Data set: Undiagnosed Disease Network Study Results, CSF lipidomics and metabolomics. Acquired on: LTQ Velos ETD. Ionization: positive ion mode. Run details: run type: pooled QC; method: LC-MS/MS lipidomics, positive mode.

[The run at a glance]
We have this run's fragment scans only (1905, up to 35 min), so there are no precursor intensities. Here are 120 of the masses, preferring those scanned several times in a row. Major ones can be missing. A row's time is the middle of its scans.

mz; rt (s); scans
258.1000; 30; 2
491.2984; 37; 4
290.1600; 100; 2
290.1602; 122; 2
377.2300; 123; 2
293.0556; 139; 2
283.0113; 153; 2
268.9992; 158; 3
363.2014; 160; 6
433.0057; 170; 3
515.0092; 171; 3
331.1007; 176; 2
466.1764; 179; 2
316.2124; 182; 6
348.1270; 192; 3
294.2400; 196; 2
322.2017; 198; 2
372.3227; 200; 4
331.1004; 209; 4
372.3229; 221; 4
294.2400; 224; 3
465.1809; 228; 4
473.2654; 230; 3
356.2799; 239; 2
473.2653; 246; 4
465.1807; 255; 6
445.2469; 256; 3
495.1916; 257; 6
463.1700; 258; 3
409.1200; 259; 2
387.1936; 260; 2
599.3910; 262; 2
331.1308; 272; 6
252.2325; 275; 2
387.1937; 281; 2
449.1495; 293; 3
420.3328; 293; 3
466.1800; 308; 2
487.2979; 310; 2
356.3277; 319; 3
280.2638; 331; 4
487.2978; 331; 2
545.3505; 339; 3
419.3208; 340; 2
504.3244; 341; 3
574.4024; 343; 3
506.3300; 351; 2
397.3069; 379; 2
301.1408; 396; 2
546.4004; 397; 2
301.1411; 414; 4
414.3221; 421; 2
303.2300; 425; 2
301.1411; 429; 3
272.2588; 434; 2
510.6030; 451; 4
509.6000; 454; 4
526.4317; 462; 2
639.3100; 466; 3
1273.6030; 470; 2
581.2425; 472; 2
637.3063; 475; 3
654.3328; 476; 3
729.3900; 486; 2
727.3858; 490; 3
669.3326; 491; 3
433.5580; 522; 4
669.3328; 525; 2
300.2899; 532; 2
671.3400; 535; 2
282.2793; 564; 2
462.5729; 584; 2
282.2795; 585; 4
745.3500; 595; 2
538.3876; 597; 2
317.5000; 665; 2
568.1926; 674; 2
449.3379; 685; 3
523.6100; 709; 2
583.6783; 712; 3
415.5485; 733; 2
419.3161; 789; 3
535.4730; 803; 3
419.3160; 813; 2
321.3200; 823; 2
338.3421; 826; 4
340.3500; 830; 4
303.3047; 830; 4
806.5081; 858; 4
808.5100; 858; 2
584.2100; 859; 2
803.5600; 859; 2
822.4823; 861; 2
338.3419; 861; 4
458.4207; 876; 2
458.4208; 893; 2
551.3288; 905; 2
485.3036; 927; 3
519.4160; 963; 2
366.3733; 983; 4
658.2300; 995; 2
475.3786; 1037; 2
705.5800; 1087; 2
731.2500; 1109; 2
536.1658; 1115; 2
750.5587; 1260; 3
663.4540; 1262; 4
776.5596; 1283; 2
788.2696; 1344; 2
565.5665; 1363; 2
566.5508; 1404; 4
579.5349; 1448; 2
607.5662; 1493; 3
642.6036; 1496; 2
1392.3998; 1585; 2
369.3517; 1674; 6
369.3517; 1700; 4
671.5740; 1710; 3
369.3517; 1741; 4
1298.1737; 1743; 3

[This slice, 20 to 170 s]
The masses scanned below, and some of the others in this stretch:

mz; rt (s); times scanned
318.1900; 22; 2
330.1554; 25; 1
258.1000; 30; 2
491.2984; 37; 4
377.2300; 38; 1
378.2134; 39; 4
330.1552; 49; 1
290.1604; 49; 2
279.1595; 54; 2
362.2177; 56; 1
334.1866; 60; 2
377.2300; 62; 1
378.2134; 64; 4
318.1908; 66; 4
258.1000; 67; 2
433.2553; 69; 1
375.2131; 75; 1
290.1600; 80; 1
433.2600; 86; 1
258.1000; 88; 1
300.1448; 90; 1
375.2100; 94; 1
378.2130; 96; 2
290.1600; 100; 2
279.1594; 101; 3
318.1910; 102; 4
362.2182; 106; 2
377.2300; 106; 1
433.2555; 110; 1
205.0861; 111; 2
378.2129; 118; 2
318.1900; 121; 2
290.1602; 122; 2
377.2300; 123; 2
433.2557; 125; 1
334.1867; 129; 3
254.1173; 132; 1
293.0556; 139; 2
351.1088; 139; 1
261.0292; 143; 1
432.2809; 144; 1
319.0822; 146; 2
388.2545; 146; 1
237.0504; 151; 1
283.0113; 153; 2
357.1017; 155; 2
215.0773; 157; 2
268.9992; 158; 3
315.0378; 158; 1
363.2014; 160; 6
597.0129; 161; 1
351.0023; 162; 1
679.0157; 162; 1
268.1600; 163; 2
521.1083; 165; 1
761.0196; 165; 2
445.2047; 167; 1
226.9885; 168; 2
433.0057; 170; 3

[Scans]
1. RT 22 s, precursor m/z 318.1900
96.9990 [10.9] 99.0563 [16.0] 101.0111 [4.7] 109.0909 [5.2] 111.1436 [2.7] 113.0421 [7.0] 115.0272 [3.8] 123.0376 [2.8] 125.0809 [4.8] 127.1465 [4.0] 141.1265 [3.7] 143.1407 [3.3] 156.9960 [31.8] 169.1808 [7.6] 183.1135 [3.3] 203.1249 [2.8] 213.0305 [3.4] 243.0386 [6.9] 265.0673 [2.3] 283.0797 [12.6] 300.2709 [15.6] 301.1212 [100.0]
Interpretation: Ion formula C15H28NO6+; adduct and structure open. This scan alone may not settle the call. Some main peaks are unassigned, so the spectrum may be mixed.

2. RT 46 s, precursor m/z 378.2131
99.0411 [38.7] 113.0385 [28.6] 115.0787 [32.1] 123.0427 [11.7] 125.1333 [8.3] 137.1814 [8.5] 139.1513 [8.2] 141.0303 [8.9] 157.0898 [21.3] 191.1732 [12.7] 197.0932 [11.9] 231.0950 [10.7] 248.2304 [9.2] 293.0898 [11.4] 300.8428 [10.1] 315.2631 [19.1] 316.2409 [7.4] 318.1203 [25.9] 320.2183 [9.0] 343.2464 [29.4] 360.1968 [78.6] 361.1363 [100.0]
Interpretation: Tentative composition C17H32NO8+. This scan alone may not settle the call. Some main peaks are unassigned, so the spectrum may be mixed.

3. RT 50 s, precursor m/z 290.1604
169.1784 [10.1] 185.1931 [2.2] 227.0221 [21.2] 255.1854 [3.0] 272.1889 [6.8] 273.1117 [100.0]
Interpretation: Ion formula C13H24NO6+; adduct and structure open. This scan alone may not settle the call. Some main peaks are unassigned, so the spectrum may be mixed.

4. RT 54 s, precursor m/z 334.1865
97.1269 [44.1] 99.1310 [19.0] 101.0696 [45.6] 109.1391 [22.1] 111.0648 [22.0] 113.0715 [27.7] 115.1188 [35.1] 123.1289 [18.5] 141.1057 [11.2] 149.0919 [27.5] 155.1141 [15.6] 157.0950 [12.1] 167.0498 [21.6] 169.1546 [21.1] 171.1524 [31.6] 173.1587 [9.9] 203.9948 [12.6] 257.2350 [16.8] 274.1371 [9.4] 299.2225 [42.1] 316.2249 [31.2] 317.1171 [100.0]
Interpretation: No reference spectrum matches. No formula scored well. By mass alone: 149.0919 C5H13N2O3+, 113.0715 C5H9N2O+.

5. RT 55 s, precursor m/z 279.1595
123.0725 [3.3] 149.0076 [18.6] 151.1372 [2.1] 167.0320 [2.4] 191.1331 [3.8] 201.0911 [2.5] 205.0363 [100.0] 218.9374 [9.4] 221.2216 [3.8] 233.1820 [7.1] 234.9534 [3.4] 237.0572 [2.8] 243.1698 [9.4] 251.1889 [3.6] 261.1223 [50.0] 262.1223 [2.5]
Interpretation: Ion formula C16H23O4+; adduct and structure open. This scan alone may not settle the call. Some main peaks are unassigned, so the spectrum may be mixed.

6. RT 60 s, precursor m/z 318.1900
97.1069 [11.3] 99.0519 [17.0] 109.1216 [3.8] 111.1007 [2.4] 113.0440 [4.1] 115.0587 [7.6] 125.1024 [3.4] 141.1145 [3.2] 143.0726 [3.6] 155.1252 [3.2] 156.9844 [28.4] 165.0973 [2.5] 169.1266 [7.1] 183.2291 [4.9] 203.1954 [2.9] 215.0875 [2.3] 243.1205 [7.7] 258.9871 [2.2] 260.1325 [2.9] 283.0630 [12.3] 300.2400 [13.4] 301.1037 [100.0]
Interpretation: Ion formula C15H28NO6+; adduct and structure open. This scan alone may not settle the call. Some main peaks are unassigned, so the spectrum may be mixed.

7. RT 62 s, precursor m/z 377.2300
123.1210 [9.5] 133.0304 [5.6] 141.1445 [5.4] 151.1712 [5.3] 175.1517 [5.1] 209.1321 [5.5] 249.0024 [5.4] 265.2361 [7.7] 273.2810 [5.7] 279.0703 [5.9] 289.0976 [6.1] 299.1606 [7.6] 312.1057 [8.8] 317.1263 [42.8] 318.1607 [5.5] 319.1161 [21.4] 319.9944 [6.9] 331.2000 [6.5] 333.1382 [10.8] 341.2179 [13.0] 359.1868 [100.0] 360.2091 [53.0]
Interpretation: Tentative composition C20H34NaO5+. This scan alone may not settle the call. Some main peaks are unassigned, so the spectrum may be mixed.

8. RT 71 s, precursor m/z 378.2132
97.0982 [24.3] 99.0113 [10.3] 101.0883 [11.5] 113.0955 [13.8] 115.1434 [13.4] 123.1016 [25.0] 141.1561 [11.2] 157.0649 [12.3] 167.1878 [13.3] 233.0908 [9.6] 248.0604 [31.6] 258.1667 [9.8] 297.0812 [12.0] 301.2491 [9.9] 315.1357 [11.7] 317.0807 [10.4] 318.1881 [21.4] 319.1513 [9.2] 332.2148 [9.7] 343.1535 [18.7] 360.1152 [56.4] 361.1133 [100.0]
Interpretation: Tentative composition C17H32NO8+. This scan alone may not settle the call. Some main peaks are unassigned, so the spectrum may be mixed.

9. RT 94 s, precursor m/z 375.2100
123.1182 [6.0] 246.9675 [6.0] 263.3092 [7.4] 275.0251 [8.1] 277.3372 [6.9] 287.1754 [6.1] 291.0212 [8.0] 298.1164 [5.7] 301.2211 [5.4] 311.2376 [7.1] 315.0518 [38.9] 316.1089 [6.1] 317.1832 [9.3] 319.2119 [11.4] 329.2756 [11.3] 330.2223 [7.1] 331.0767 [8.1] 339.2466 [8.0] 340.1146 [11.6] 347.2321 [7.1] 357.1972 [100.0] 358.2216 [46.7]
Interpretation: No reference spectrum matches. No formula scored well. By mass alone: 123.1182 C9H15+.

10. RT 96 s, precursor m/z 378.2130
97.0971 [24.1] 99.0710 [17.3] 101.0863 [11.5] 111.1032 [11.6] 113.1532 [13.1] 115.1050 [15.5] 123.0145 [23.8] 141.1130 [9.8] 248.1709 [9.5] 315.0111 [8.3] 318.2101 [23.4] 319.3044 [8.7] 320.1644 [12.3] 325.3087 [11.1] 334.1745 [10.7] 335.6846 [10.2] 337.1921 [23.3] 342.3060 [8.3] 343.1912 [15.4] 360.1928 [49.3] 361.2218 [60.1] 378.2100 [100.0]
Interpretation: Tentative composition C17H32NO8+. This scan alone may not settle the call. Some main peaks are unassigned, so the spectrum may be mixed.

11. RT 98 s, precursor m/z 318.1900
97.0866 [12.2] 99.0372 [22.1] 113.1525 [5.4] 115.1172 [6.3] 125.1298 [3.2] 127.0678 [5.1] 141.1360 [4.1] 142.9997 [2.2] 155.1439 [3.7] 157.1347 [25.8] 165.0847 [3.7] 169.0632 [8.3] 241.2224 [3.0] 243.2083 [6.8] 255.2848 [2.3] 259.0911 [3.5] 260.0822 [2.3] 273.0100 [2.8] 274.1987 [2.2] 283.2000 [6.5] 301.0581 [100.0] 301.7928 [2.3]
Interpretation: Ion formula C15H28NO6+; adduct and structure open. This scan alone may not settle the call. Some main peaks are unassigned, so the spectrum may be mixed.

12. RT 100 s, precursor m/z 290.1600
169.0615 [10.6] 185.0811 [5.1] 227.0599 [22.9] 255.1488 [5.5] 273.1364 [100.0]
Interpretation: Ion formula C13H24NO6+; adduct and structure open. This scan alone may not settle the call.

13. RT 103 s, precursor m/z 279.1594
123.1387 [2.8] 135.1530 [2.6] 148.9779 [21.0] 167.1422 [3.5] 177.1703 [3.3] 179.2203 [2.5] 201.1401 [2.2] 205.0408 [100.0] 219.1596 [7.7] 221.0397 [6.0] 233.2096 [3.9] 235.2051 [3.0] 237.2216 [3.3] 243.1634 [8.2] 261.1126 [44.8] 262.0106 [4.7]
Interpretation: Ion formula C16H23O4+; adduct and structure open. This scan alone may not settle the call. Some main peaks are unassigned, so the spectrum may be mixed.

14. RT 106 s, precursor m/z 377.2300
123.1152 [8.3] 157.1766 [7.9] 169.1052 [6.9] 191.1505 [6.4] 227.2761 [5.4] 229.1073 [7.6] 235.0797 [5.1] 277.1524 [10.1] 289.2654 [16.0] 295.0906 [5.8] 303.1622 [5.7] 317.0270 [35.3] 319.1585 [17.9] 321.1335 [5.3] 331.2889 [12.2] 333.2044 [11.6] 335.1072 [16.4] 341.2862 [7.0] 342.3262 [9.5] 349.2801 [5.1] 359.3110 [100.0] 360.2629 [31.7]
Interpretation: Tentative composition C20H34NaO5+. This scan alone may not settle the call. Some main peaks are unassigned, so the spectrum may be mixed.

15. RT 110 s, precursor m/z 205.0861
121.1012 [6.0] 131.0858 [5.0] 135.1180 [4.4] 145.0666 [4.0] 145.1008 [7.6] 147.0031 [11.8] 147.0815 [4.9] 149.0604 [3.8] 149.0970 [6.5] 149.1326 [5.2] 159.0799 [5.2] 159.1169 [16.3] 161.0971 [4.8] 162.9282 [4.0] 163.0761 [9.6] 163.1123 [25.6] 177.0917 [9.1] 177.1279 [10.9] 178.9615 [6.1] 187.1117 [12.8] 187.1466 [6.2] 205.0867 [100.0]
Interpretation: Tentative composition C12H13O3+. This scan alone may not settle the call.

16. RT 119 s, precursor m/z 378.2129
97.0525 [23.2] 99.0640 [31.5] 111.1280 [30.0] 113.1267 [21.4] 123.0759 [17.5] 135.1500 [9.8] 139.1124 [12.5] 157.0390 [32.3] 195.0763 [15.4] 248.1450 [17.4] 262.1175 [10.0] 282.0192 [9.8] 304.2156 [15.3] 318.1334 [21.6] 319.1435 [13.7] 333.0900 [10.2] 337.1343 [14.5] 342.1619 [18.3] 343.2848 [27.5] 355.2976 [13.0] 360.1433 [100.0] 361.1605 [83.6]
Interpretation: Tentative composition C17H32NO8+. This scan alone may not settle the call. Some main peaks are unassigned, so the spectrum may be mixed.

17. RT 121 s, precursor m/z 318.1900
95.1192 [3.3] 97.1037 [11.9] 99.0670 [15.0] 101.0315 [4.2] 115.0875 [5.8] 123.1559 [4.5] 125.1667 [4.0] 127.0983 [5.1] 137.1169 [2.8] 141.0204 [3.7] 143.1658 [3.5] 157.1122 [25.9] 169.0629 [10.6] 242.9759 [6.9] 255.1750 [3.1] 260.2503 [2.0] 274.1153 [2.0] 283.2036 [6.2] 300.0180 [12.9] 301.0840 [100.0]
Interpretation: Ion formula C15H28NO6+; adduct and structure open. This scan alone may not settle the call. Some main peaks are unassigned, so the spectrum may be mixed.

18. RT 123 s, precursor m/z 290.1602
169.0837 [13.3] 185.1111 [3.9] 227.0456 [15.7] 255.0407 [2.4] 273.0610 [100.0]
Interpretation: Ion formula C13H24NO6+; adduct and structure open. This scan alone may not settle the call. Some main peaks are unassigned, so the spectrum may be mixed.

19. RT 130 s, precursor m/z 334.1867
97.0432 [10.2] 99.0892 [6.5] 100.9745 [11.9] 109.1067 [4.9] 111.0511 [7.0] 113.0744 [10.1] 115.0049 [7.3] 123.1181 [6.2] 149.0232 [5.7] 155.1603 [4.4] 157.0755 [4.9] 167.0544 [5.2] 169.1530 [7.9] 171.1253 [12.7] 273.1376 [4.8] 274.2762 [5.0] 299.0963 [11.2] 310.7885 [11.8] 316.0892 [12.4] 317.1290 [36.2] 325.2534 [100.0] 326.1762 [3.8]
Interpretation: Ion formula C15H28NO7+; adduct and structure open. This scan alone may not settle the call. Some main peaks are unassigned, so the spectrum may be mixed.

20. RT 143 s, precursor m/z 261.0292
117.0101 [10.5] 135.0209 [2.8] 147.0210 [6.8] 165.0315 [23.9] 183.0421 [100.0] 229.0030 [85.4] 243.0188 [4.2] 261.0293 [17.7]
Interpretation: Reads as metal adduct ion.

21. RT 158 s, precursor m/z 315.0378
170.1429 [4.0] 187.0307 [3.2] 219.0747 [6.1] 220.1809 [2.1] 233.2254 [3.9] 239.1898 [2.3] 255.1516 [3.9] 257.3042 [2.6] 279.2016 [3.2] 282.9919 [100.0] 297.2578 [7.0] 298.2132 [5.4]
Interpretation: Tentative composition C7H18NaO8P2+. This scan alone may not settle the call.

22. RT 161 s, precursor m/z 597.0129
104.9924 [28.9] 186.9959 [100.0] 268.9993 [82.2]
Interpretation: Probably not a sample metabolite as such: salt cluster ion, C14H21O14Na8+.

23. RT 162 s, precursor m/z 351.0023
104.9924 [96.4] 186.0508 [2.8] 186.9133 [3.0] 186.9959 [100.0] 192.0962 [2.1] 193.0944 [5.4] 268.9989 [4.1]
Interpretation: Probably not a sample metabolite as such: salt cluster ion, C8H12O8Na5+.

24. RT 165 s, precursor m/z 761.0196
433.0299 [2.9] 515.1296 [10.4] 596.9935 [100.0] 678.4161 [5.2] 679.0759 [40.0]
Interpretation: Probably not a sample metabolite as such: salt cluster ion, C18H27O18Na10+. This scan alone may not settle the call.

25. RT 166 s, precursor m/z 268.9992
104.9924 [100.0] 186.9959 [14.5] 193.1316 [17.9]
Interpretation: Probably not a sample metabolite as such: salt cluster ion, C6H9O6Na4+. This scan alone may not settle the call.

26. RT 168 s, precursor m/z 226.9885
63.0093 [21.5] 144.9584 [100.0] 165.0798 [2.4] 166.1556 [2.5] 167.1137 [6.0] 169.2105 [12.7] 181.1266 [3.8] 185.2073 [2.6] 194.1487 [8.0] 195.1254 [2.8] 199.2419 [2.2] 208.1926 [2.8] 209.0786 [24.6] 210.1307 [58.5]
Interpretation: Reads as inorganic or metal-containing ion. This scan alone may not settle the call.

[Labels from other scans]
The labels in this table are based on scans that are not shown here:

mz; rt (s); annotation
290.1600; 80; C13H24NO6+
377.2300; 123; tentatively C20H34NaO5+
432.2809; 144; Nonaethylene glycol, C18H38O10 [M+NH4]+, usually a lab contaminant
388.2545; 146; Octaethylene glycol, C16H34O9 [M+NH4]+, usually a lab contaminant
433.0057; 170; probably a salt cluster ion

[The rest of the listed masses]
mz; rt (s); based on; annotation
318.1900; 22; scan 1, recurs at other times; probably C15H28NO6+ (the spectrum may be mixed) (perhaps background, or a peak's tail)
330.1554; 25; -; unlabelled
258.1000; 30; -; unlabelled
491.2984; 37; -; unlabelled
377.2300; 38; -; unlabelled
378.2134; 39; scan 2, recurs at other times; tentatively C17H32NO8+ (the spectrum may be mixed) (perhaps background, or a peak's tail)
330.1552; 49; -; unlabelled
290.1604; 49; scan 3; probably C13H24NO6+ (the spectrum may be mixed)
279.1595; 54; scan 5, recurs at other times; probably C16H23O4+ (the spectrum may be mixed) (perhaps background, or a peak's tail)
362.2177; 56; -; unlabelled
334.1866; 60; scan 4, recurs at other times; unlabelled (perhaps background, or a peak's tail)
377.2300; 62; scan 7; tentatively C20H34NaO5+ (the spectrum may be mixed)
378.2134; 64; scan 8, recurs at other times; tentatively C17H32NO8+ (the spectrum may be mixed) (perhaps background, or a peak's tail)
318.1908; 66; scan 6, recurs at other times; probably C15H28NO6+ (the spectrum may be mixed) (perhaps background, or a peak's tail)
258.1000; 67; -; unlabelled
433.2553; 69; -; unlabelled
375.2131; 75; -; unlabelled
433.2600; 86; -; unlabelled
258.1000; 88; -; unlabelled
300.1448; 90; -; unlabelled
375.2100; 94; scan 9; unlabelled
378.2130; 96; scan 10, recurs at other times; tentatively C17H32NO8+ (the spectrum may be mixed) (perhaps background, or a peak's tail)
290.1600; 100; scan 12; probably C13H24NO6+
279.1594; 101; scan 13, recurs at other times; probably C16H23O4+ (the spectrum may be mixed) (perhaps background, or a peak's tail)
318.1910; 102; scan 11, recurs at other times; probably C15H28NO6+ (the spectrum may be mixed) (perhaps background, or a peak's tail)
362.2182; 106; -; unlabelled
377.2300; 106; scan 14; tentatively C20H34NaO5+ (the spectrum may be mixed)
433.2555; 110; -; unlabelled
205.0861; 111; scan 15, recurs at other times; tentatively C12H13O3+ (perhaps background, or a peak's tail)
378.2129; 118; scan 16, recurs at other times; tentatively C17H32NO8+ (the spectrum may be mixed) (perhaps background, or a peak's tail)
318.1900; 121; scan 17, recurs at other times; probably C15H28NO6+ (the spectrum may be mixed) (perhaps background, or a peak's tail)
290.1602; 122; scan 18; probably C13H24NO6+ (the spectrum may be mixed)
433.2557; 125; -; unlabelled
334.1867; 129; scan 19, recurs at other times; probably C15H28NO7+ (the spectrum may be mixed) (perhaps background, or a peak's tail)
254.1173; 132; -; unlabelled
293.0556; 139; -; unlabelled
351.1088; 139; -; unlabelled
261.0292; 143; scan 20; probably a metal adduct ion
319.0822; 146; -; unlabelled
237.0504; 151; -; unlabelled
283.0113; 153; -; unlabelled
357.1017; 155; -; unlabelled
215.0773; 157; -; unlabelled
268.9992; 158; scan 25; probably a salt cluster ion
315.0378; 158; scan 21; tentatively C7H18NaO8P2+
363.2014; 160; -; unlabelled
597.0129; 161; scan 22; probably a salt cluster ion
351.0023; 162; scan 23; probably a salt cluster ion
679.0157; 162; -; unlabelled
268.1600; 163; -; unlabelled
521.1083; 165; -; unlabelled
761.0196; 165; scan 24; probably a salt cluster ion
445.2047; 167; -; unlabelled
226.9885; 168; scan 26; probably an inorganic or metal-containing ion